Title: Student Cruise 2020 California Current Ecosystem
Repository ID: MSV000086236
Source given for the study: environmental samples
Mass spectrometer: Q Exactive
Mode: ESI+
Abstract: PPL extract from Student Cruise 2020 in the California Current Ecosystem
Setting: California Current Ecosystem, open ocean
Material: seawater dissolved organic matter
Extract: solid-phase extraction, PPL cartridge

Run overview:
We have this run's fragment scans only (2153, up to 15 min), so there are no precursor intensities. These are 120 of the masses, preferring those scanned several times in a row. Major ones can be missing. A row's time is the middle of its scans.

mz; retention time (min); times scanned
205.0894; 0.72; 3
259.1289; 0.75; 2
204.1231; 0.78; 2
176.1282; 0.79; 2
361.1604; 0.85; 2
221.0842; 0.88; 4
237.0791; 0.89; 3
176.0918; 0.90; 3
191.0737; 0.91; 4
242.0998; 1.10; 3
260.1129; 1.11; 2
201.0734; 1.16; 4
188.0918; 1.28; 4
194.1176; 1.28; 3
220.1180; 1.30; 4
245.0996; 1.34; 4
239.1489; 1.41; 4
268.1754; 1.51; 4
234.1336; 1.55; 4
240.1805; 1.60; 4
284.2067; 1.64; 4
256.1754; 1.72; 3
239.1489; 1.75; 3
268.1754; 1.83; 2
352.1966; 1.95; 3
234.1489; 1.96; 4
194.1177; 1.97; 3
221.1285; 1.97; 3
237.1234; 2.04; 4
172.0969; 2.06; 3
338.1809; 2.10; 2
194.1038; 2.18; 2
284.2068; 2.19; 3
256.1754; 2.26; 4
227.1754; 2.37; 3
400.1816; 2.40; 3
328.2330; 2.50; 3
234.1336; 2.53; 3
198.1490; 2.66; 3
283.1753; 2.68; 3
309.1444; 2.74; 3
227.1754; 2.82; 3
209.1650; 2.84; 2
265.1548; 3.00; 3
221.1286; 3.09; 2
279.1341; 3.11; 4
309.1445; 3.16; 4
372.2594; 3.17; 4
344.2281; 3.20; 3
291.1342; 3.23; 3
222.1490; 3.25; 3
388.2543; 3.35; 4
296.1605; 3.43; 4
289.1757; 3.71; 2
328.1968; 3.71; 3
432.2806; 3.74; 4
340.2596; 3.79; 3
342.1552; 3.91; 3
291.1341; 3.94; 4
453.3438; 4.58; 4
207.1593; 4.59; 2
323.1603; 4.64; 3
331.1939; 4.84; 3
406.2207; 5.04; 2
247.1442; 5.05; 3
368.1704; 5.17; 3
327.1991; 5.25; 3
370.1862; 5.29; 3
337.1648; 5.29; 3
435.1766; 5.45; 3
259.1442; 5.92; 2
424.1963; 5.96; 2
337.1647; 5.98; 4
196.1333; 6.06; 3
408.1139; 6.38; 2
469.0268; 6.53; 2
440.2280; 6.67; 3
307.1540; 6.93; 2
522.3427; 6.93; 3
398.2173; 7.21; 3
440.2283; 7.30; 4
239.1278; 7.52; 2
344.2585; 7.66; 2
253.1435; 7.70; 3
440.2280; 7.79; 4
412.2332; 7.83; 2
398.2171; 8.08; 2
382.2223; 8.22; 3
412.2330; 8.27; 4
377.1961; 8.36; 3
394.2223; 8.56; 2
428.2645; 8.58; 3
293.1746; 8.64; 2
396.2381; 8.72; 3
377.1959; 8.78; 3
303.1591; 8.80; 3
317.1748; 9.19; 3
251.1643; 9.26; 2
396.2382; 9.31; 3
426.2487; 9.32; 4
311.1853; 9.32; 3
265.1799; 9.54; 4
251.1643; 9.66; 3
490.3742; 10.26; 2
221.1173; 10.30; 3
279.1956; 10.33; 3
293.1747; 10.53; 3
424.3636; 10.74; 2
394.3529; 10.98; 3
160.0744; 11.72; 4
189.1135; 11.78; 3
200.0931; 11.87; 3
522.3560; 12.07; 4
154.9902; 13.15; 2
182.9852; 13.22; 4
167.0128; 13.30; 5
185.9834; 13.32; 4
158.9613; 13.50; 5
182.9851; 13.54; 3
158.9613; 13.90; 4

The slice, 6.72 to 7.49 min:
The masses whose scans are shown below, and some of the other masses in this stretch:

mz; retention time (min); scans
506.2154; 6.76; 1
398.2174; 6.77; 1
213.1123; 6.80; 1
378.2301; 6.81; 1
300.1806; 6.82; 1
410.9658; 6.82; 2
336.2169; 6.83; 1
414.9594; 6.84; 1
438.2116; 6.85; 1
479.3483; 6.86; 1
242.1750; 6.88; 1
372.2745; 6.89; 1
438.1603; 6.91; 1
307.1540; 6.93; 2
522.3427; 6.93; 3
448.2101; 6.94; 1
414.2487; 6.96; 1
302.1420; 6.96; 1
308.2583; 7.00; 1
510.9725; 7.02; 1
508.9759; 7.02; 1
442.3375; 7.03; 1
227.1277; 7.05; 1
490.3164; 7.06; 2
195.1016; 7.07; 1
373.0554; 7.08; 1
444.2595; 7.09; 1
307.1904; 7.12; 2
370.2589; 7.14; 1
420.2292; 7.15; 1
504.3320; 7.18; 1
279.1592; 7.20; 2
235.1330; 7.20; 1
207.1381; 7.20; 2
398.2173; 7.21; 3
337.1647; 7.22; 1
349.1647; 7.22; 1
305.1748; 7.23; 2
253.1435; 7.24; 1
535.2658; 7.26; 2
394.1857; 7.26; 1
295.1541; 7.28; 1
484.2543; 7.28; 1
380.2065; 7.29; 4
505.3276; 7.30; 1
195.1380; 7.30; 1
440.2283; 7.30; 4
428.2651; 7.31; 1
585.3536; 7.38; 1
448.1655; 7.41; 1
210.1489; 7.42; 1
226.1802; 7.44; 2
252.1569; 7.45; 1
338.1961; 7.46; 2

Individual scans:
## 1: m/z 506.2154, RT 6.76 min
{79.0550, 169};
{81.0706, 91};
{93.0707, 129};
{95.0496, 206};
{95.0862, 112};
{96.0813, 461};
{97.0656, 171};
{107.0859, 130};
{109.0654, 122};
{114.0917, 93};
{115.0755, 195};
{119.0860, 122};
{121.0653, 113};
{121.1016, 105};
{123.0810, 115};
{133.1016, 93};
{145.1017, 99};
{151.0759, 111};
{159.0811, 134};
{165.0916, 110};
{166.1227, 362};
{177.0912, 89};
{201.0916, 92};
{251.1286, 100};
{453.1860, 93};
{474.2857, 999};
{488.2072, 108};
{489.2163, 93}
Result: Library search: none. No formula scored well. Mass differences fit H2O to 488.2072. Small ions: 165.0916 C10H13O2+, 151.0759 C9H11O2+, 123.0810 C8H11O+, 121.0653 C8H9O+, 119.0860 C9H11+, 115.0755 C6H11O2+, 114.0917 C6H12NO+, 109.0654 C7H9O+, 107.0859 C8H11+, 97.0656 C6H9O+, 96.0813 C6H10N+, 95.0862 C7H11+, 95.0496 C6H7O+, 81.0706 C6H9+.

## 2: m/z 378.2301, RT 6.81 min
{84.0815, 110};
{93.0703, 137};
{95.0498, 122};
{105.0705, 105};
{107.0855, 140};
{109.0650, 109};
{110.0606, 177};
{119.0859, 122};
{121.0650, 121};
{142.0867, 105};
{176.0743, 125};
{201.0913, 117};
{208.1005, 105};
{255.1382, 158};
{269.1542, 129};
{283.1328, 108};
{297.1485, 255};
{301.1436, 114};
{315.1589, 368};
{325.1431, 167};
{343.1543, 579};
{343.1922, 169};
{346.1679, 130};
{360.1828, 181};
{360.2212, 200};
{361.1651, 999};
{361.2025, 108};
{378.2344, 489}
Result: Tentative composition C18H36NO5S+. This scan alone may not settle the call.

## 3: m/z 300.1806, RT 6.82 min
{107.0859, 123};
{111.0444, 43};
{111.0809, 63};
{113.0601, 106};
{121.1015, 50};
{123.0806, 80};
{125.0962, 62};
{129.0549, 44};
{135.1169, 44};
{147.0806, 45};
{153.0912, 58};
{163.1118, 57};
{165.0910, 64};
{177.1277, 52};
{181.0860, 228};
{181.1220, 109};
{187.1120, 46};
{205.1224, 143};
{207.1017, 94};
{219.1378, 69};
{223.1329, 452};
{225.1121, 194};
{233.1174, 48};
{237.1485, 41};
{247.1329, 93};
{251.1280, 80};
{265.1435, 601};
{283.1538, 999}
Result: C15H26NO5+; most likely C15H22O5 as [M+NH4]+. No structure assigned. (p = 0.99).
Assigned peaks:
  107.0859: C8H11+
  111.0444: C6H7O2+
  111.0809: C7H11O+
  113.0601: C6H9O2+
  123.0806: C8H11O+
  125.0962: C8H13O+
  129.0549: C6H9O3+
  135.1169: C10H15+
  147.0806: C10H11O+
  153.0912: C9H13O2+
  163.1118: C11H15O+
  165.0910: C10H13O2+
  177.1277: C12H17O+
  181.0860: C10H13O3+
  181.1220: C11H17O2+
  187.1120: C13H15O+
  205.1224: C13H17O2+
  207.1017: C12H15O3+
  219.1378: C14H19O2+
  223.1329: C13H19O3+ (loss of C2H7NO2)
  225.1121: C12H17O4+ (loss of C3H9NO)
  233.1174: C14H17O3+
  237.1485: C14H21O3+ (loss of CH5NO2)
  247.1329: C15H19O3+ (loss of 2 H2O + NH3)
  251.1280: C14H19O4+
  265.1435: C15H21O4+ (loss of H2O + NH3)

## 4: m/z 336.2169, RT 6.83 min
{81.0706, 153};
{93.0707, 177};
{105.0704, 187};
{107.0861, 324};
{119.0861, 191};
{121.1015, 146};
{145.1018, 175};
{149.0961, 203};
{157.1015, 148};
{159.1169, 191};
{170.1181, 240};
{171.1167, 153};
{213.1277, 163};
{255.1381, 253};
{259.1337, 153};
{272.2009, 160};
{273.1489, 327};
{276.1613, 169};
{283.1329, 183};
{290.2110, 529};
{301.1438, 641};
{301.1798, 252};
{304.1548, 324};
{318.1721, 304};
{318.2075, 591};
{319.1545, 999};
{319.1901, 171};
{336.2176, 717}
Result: The ion is C19H30NO4+. (p = 0.98).
Assigned peaks:
  81.0706: C6H9+
  93.0707: C7H9+
  105.0704: C8H9+
  107.0861: C8H11+
  119.0861: C9H11+
  149.0961: C10H13O+
  157.1015: C12H13+
  159.1169: C12H15+
  170.1181: C9H16NO2+
  171.1167: C13H15+
  255.1381: C17H19O2+
  259.1337: C16H19O3+
  272.2009: C18H26NO+ (loss of CH2O2 + H2O)
  273.1489: C17H21O3+
  276.1613: C16H22NO3+ (loss of C3H8O)
  318.2075: C19H28NO3+ (loss of H2O)
  336.2176: C19H30NO4+ precursor

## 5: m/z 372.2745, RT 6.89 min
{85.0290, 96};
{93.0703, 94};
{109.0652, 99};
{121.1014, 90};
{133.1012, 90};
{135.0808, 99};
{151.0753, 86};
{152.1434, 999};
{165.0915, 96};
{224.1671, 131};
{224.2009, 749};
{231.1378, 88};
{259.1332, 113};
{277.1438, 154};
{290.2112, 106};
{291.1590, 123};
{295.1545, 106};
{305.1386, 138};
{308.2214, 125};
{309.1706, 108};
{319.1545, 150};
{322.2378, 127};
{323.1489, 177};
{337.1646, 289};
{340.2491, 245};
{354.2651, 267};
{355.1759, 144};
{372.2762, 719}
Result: C20H38NO5+; most likely C20H37NO5 as [M+H]+. No structure assigned. (p = 0.86).
Assigned peaks:
  85.0290: C4H5O2+
  93.0703: C7H9+
  109.0652: C7H9O+
  135.0808: C9H11O+
  151.0753: C9H11O2+
  152.1434: C10H18N+
  165.0915: C10H13O2+
  224.2009: C14H26NO+
  340.2491: C19H34NO4+ (loss of CH4O)
  354.2651: C20H36NO4+ (loss of H2O)
  372.2762: C20H38NO5+ precursor

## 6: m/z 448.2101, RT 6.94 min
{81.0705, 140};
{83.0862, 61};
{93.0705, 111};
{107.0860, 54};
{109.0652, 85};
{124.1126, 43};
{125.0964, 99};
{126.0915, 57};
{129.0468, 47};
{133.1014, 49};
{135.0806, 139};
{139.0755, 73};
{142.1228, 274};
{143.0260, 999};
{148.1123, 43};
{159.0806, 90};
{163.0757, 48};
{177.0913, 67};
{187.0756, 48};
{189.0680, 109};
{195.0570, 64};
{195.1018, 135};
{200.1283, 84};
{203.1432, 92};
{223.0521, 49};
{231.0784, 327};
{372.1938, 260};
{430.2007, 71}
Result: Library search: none. Ranked ion formulas (unconfirmed): C20H35NO8P+, score 0.77. If right, neutral C20H34NO8P, [M+H]+. Assuming C20H35NO8P+: fragments: 430.2007 C20H33NO7P+, 372.1938 C18H31NO5P+, 231.0784 C10H16O4P+, 223.0521 C11H12O3P+, 203.1432 C14H19O+, 200.1283 C10H18NO3+, 195.1018 C11H15O3+, 189.0680 C8H14O3P+, 187.0756 C12H11O2+, 177.0913 C11H13O2+, 163.0757 C10H11O2+, 159.0806 C11H11O+, 148.1123 C10H14N+, 142.1228 C8H16NO+, 139.0755 C8H11O2+, 135.0806 C9H11O+, 126.0915 C7H12NO+, 125.0964 C8H13O+, 124.1126 C8H14N+, 109.0652 C7H9O+, 107.0860 C8H11+, 93.0705 C7H9+, 83.0862 C6H11+, 81.0705 C6H9+.

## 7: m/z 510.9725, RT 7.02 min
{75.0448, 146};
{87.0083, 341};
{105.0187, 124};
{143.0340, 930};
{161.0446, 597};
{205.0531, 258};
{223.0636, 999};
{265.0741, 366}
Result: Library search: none. No formula scored well. Small ions: 105.0187 C3H5O4+, 87.0083 C3H3O3+, 75.0448 C3H7O2+.

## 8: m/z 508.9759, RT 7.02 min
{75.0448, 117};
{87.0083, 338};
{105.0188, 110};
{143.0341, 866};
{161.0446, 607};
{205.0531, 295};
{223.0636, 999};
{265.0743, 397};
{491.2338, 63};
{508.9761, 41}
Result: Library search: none. No formula scored well. Small ions: 143.0341 C6H7O4+, 105.0188 C3H5O4+, 87.0083 C3H3O3+, 75.0448 C3H7O2+.

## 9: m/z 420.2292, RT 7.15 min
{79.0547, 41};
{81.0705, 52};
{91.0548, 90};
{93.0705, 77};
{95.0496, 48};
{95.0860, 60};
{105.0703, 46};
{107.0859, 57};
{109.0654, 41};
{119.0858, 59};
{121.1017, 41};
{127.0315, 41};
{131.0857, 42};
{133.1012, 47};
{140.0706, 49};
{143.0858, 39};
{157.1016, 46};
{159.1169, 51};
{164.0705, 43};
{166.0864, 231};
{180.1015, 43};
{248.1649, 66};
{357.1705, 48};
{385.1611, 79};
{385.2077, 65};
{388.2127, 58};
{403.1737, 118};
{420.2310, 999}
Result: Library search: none. No formula scored well. Small ions: 157.1016 C12H13+, 143.0858 C11H11+, 131.0857 C10H11+, 119.0858 C9H11+, 109.0654 C7H9O+, 107.0859 C8H11+, 105.0703 C8H9+, 95.0860 C7H11+, 95.0496 C6H7O+, 93.0705 C7H9+, 91.0548 C7H7+, 81.0705 C6H9+, 79.0547 C6H7+. Commonly read as 91.0548 (benzyl or tropylium), though other structures fit.

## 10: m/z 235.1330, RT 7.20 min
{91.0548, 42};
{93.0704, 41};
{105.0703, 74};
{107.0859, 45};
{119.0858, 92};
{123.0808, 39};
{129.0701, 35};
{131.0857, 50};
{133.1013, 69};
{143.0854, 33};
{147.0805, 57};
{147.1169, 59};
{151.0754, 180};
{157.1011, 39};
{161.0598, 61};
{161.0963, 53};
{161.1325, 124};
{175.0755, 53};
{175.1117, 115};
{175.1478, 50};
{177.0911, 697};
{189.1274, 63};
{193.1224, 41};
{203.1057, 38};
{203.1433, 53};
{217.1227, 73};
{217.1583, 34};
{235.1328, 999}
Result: C14H19O3+; most likely C14H18O3 as [M+H]+. No structure assigned. (p = 0.75).
Assigned peaks:
  91.0548: C7H7+
  93.0704: C7H9+
  105.0703: C8H9+
  107.0859: C8H11+
  119.0858: C9H11+
  123.0808: C8H11O+
  129.0701: C10H9+
  131.0857: C10H11+
  143.0854: C11H11+ (loss of C3H8O3)
  147.0805: C10H11O+ (loss of C4H8O2)
  147.1169: C11H15+ (loss of C3H4O3)
  151.0754: C9H11O2+ (loss of C5H8O)
  157.1011: C12H13+ (loss of C2H6O3)
  161.0598: C10H9O2+ (loss of C4H10O)
  161.0963: C11H13O+ (loss of C3H6O2)
  161.1325: C12H17+ (loss of C2H2O3)
  175.0755: C11H11O2+ (loss of C3H8O)
  175.1117: C12H15O+ (loss of C2H4O2)
  177.0911: C11H13O2+ (loss of C3H6O)
  189.1274: C13H17O+ (loss of CH2O2)
  193.1224: C12H17O2+ (loss of C2H2O)
  217.1227: C14H17O2+ (loss of H2O)
  235.1328: C14H19O3+ precursor

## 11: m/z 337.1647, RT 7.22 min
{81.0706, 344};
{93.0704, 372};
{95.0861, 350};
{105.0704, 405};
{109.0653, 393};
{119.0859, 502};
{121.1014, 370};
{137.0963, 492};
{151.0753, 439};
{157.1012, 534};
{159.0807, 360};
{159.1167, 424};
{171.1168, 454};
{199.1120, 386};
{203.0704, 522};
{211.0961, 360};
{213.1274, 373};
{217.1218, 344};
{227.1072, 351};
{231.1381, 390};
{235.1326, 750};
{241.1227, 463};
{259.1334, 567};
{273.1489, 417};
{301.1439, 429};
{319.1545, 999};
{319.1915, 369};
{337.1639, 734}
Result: The ion is C18H25O6+. (p = 0.99).
Assigned peaks:
  81.0706: C6H9+
  93.0704: C7H9+
  95.0861: C7H11+
  105.0704: C8H9+
  109.0653: C7H9O+
  119.0859: C9H11+
  137.0963: C9H13O+
  151.0753: C9H11O2+
  157.1012: C12H13+
  159.0807: C11H11O+
  159.1167: C12H15+
  171.1168: C13H15+
  199.1120: C14H15O+
  203.0704: C12H11O3+
  213.1274: C15H17O+
  227.1072: C15H15O2+
  231.1381: C15H19O2+
  241.1227: C16H17O2+
  259.1334: C16H19O3+ (loss of C2H6O3)
  273.1489: C17H21O3+ (loss of CH2O2 + H2O)
  301.1439: C18H21O4+ (loss of 2 H2O)
  319.1545: C18H23O5+ (loss of H2O)
  337.1639: C18H25O6+ precursor

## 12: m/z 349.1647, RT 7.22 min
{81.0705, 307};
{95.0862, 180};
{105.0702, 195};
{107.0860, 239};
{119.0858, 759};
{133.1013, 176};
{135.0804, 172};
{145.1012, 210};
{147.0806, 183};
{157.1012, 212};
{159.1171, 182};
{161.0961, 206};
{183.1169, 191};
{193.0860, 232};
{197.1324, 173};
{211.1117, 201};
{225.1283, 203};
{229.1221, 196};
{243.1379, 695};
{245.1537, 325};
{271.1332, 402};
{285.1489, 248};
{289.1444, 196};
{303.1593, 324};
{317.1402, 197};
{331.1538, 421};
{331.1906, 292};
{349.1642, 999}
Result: The ion is C19H25O6+. (p = 1.00).
Assigned peaks:
  81.0705: C6H9+
  95.0862: C7H11+
  105.0702: C8H9+
  107.0860: C8H11+
  119.0858: C9H11+
  135.0804: C9H11O+
  147.0806: C10H11O+
  157.1012: C12H13+
  159.1171: C12H15+
  161.0961: C11H13O+
  183.1169: C14H15+
  193.0860: C11H13O3+
  197.1324: C15H17+
  211.1117: C15H15O+
  225.1283: C16H17O+
  243.1379: C16H19O2+
  245.1537: C16H21O2+
  271.1332: C17H19O3+ (loss of C2H6O3)
  285.1489: C18H21O3+ (loss of CH2O2 + H2O)
  289.1444: C17H21O4+ (loss of C2H4O2)
  303.1593: C18H23O4+ (loss of CH2O2)
  317.1402: C18H21O5+ (loss of CH4O)
  349.1642: C19H25O6+ precursor

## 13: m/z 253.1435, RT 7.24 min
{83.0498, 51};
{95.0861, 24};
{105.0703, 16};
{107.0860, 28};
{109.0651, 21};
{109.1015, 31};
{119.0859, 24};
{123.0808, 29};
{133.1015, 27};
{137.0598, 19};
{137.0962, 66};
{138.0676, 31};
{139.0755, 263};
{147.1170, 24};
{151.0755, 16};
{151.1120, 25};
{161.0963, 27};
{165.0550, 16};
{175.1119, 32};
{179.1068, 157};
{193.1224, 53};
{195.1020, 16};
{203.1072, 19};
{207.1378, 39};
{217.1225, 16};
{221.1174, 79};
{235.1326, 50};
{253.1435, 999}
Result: C14H21O4+; most likely C14H20O4 as [M+H]+. No structure assigned. (p = 0.86).
Assigned peaks:
  83.0498: C5H7O+
  95.0861: C7H11+
  105.0703: C8H9+
  107.0860: C8H11+
  109.0651: C7H9O+
  109.1015: C8H13+
  119.0859: C9H11+
  123.0808: C8H11O+
  137.0598: C8H9O2+
  137.0962: C9H13O+
  138.0676: C8H10O2+•
  139.0755: C8H11O2+
  147.1170: C11H15+
  151.0755: C9H11O2+
  151.1120: C10H15O+
  161.0963: C11H13O+ (loss of C3H8O3)
  165.0550: C9H9O3+ (loss of C5H12O)
  175.1119: C12H15O+ (loss of C2H6O3)
  179.1068: C11H15O2+ (loss of C3H6O2)
  193.1224: C12H17O2+ (loss of C2H4O2)
  195.1020: C11H15O3+ (loss of C3H6O)
  203.1072: C13H15O2+
  207.1378: C13H19O2+ (loss of CH2O2)
  217.1225: C14H17O2+ (loss of 2 H2O)
  221.1174: C13H17O3+ (loss of CH4O)
  253.1435: C14H21O4+ precursor

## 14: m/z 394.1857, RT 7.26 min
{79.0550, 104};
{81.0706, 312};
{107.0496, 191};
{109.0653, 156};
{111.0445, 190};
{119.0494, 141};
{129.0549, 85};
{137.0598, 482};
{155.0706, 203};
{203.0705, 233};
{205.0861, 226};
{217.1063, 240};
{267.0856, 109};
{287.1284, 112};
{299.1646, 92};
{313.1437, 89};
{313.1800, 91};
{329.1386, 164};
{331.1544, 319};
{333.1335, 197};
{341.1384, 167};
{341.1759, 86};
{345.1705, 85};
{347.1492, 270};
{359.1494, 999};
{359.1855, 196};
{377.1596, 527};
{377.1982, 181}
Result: C20H28NO7+; most likely C20H24O7 as [M+NH4]+. No structure assigned. (p = 0.98).
Assigned peaks:
  79.0550: C6H7+
  81.0706: C6H9+
  107.0496: C7H7O+
  109.0653: C7H9O+
  111.0445: C6H7O2+
  119.0494: C8H7O+
  129.0549: C6H9O3+
  137.0598: C8H9O2+
  155.0706: C8H11O3+
  203.0705: C12H11O3+
  205.0861: C12H13O3+
  287.1284: C17H19O4+
  299.1646: C19H23O3+ (loss of CH5NO4)
  313.1437: C19H21O4+
  329.1386: C19H21O5+
  331.1544: C19H23O5+ (loss of CH5NO2)
  333.1335: C18H21O6+ (loss of C2H7NO)
  347.1492: C19H23O6+ (loss of CH5NO)
  359.1494: C20H23O6+ (loss of H2O + NH3)

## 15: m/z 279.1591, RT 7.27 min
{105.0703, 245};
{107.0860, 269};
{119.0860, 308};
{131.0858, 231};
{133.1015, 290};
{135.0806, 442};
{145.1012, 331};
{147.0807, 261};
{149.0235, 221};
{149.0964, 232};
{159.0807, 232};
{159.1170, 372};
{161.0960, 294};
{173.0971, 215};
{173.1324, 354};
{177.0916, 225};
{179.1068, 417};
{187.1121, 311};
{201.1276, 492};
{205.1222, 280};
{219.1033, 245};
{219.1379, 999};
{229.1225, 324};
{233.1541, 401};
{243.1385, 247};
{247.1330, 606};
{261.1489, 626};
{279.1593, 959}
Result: C16H23O4+; most likely C16H22O4 as [M+H]+. No structure assigned. (p = 0.87).
Assigned peaks:
  105.0703: C8H9+
  107.0860: C8H11+
  119.0860: C9H11+
  131.0858: C10H11+
  135.0806: C9H11O+
  147.0807: C10H11O+
  149.0235: C8H5O3+
  149.0964: C10H13O+
  159.0807: C11H11O+
  159.1170: C12H15+
  161.0960: C11H13O+
  173.0971: C12H13O+
  173.1324: C13H17+
  177.0916: C11H13O2+
  179.1068: C11H15O2+
  187.1121: C13H15O+ (loss of C3H8O3)
  201.1276: C14H17O+ (loss of C2H6O3)
  205.1222: C13H17O2+ (loss of C3H6O2)
  219.1033: C13H15O3+ (loss of C3H8O)
  219.1379: C14H19O2+ (loss of C2H4O2)
  229.1225: C15H17O2+
  233.1541: C15H21O2+ (loss of CH2O2)
  243.1385: C16H19O2+ (loss of 2 H2O)
  247.1330: C15H19O3+ (loss of CH4O)
  261.1489: C16H21O3+ (loss of H2O)
  279.1593: C16H23O4+ precursor

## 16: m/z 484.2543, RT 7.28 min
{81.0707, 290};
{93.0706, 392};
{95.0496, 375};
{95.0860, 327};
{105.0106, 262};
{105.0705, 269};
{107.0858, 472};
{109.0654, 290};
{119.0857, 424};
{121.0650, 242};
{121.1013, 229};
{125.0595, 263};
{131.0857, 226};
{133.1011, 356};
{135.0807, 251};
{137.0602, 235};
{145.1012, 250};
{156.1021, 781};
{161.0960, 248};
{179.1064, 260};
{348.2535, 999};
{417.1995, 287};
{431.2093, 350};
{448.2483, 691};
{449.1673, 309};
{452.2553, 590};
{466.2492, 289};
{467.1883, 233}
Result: The ion is C24H38NO9+. (p = 0.93).
Assigned peaks:
  81.0707: C6H9+
  93.0706: C7H9+
  95.0496: C6H7O+
  95.0860: C7H11+
  105.0705: C8H9+
  107.0858: C8H11+
  109.0654: C7H9O+
  119.0857: C9H11+
  121.0650: C8H9O+
  125.0595: C7H9O2+
  131.0857: C10H11+
  135.0807: C9H11O+
  137.0602: C8H9O2+
  156.1021: C8H14NO2+
  161.0960: C11H13O+
  179.1064: C11H15O2+
  431.2093: C24H31O7+ (loss of 2 H2O + NH3)

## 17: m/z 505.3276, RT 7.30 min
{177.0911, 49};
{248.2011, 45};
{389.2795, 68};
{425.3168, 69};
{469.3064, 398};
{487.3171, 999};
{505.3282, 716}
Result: The ion is C28H45N2O6+. (p = 0.97).
Assigned peaks:
  177.0911: C11H13O2+
  248.2011: C16H26NO+
  425.3168: C27H41N2O2+ (loss of CH4O4)
  487.3171: C28H43N2O5+ (loss of H2O)
  505.3282: C28H45N2O6+ precursor

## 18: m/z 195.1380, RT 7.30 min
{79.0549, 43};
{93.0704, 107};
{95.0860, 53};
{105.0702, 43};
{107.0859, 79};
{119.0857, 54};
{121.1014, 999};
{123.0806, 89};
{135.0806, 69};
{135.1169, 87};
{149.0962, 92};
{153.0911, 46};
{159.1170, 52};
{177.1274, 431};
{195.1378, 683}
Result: The ion is C12H19O2+. (p = 1.00).
Assigned peaks:
  79.0549: C6H7+
  93.0704: C7H9+
  95.0860: C7H11+
  105.0702: C8H9+ (loss of C4H10O2)
  107.0859: C8H11+ (loss of C4H8O2)
  119.0857: C9H11+ (loss of C3H8O2)
  123.0806: C8H11O+ (loss of C4H8O)
  135.0806: C9H11O+ (loss of C3H8O)
  135.1169: C10H15+ (loss of C2H4O2)
  149.0962: C10H13O+ (loss of C2H6O)
  153.0911: C9H13O2+ (loss of C3H6)
  159.1170: C12H15+ (loss of 2 H2O)
  177.1274: C12H17O+ (loss of H2O)
  195.1378: C12H19O2+ precursor

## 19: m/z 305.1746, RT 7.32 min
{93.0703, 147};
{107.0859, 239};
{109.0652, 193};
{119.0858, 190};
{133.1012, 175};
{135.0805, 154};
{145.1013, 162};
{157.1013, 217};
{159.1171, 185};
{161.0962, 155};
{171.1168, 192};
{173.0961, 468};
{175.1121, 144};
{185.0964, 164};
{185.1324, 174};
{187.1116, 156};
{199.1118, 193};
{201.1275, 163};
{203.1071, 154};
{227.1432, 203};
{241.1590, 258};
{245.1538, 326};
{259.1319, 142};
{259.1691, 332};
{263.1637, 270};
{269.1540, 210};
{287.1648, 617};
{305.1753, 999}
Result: The ion is C18H25O4+. (p = 1.00).
Assigned peaks:
  93.0703: C7H9+
  107.0859: C8H11+
  109.0652: C7H9O+
  119.0858: C9H11+
  135.0805: C9H11O+
  157.1013: C12H13+
  159.1171: C12H15+
  161.0962: C11H13O+
  171.1168: C13H15+
  173.0961: C12H13O+
  175.1121: C12H15O+
  185.0964: C13H13O+
  185.1324: C14H17+
  187.1116: C13H15O+
  199.1118: C14H15O+
  201.1275: C14H17O+
  203.1071: C13H15O2+
  227.1432: C16H19O+ (loss of C2H6O3)
  241.1590: C17H21O+ (loss of CH2O2 + H2O)
  245.1538: C16H21O2+ (loss of C2H4O2)
  269.1540: C18H21O2+ (loss of 2 H2O)
  287.1648: C18H23O3+ (loss of H2O)
  305.1753: C18H25O4+ precursor

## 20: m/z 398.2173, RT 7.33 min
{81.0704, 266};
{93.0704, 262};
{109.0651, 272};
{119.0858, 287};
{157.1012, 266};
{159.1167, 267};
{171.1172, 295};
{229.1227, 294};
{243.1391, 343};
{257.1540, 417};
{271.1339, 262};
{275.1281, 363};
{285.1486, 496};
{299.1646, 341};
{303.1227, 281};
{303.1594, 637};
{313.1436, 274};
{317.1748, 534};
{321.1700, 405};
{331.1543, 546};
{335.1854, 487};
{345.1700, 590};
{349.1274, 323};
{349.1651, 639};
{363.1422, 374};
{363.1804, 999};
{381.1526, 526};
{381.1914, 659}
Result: C20H32NO7+; most likely C20H28O7 as [M+NH4]+. No structure assigned. (p = 0.98).
Assigned peaks:
  81.0704: C6H9+
  93.0704: C7H9+
  109.0651: C7H9O+
  119.0858: C9H11+
  157.1012: C12H13+
  159.1167: C12H15+
  171.1172: C13H15+
  257.1540: C17H21O2+
  271.1339: C17H19O3+
  285.1486: C18H21O3+
  299.1646: C19H23O3+
  303.1594: C18H23O4+
  313.1436: C19H21O4+
  321.1700: C18H25O5+ (loss of C2H7NO2)
  331.1543: C19H23O5+
  345.1700: C20H25O5+ (loss of 2 H2O + NH3)
  349.1651: C19H25O6+
  381.1914: C20H29O7+ (loss of NH3)

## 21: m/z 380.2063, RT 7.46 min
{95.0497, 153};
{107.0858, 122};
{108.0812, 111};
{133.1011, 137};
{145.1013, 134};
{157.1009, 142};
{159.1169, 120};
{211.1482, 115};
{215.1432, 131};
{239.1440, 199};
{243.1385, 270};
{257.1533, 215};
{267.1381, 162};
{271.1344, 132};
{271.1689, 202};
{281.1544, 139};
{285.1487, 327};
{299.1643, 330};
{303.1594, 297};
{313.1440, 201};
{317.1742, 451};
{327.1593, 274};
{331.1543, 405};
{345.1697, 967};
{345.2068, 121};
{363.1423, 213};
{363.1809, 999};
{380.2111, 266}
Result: C20H30NO6+; most likely C20H26O6 as [M+NH4]+. No structure assigned. (p = 0.96).
Assigned peaks:
  95.0497: C6H7O+
  107.0858: C8H11+
  157.1009: C12H13+
  159.1169: C12H15+
  211.1482: C16H19+
  215.1432: C15H19O+
  239.1440: C17H19O+
  243.1385: C16H19O2+
  267.1381: C18H19O2+
  271.1344: C17H19O3+
  281.1544: C19H21O2+
  285.1487: C18H21O3+
  299.1643: C19H23O3+
  303.1594: C18H23O4+ (loss of C2H7NO2)
  313.1440: C19H21O4+
  327.1593: C20H23O4+ (loss of 2 H2O + NH3)
  331.1543: C19H23O5+
  363.1809: C20H27O6+ (loss of NH3)
  380.2111: C20H30NO6+ precursor

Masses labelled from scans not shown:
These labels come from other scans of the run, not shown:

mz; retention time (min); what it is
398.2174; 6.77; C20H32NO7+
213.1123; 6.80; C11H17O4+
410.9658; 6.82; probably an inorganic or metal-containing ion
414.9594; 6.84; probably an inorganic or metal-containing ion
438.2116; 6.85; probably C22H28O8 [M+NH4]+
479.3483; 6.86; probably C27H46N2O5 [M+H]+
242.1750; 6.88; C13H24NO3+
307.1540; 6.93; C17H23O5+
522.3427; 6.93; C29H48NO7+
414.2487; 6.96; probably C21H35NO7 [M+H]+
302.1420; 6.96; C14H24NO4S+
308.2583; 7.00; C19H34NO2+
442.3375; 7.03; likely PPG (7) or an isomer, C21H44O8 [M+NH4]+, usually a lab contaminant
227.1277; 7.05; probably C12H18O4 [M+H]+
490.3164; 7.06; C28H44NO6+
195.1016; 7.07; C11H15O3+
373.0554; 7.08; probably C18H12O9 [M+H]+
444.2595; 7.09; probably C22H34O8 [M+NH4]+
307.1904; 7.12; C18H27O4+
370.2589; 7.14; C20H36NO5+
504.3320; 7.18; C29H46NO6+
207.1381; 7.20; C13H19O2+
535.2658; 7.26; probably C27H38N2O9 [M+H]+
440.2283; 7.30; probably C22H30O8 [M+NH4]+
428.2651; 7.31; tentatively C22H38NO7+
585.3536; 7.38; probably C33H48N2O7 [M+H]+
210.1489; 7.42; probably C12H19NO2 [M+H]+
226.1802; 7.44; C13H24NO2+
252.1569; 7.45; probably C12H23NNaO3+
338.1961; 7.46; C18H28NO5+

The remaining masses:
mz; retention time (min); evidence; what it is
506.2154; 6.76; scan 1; unknown
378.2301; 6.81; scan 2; tentatively C18H36NO5S+
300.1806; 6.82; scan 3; probably C15H22O5 [M+NH4]+
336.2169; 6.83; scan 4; C19H30NO4+
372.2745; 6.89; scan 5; probably C20H37NO5 [M+H]+
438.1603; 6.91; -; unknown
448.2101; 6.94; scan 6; unknown
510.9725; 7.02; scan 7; unknown
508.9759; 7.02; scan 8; unknown
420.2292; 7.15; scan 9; unknown
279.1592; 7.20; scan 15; probably C16H22O4 [M+H]+
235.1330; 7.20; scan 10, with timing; probably [M+H-H2O]+ of the molecule that gives 253.1435 (C14H20O4)
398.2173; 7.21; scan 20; probably C20H28O7 [M+NH4]+
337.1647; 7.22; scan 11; C18H25O6+
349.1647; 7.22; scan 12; C19H25O6+
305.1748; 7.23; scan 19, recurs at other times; C18H25O4+ (perhaps background, or a peak's tail)
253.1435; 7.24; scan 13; probably C14H20O4 [M+H]+
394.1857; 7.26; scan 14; probably C20H24O7 [M+NH4]+
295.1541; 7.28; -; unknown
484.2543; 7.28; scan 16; C24H38NO9+
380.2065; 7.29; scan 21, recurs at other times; probably C20H26O6 [M+NH4]+ (perhaps background, or a peak's tail)
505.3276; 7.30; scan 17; C28H45N2O6+
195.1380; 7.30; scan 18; C12H19O2+
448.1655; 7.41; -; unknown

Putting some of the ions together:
- At 7.24 min, 2 masses probably come from one molecule, C14H20O4: 253.1435 [M+H]+ and 235.1330 [M+H-H2O]+.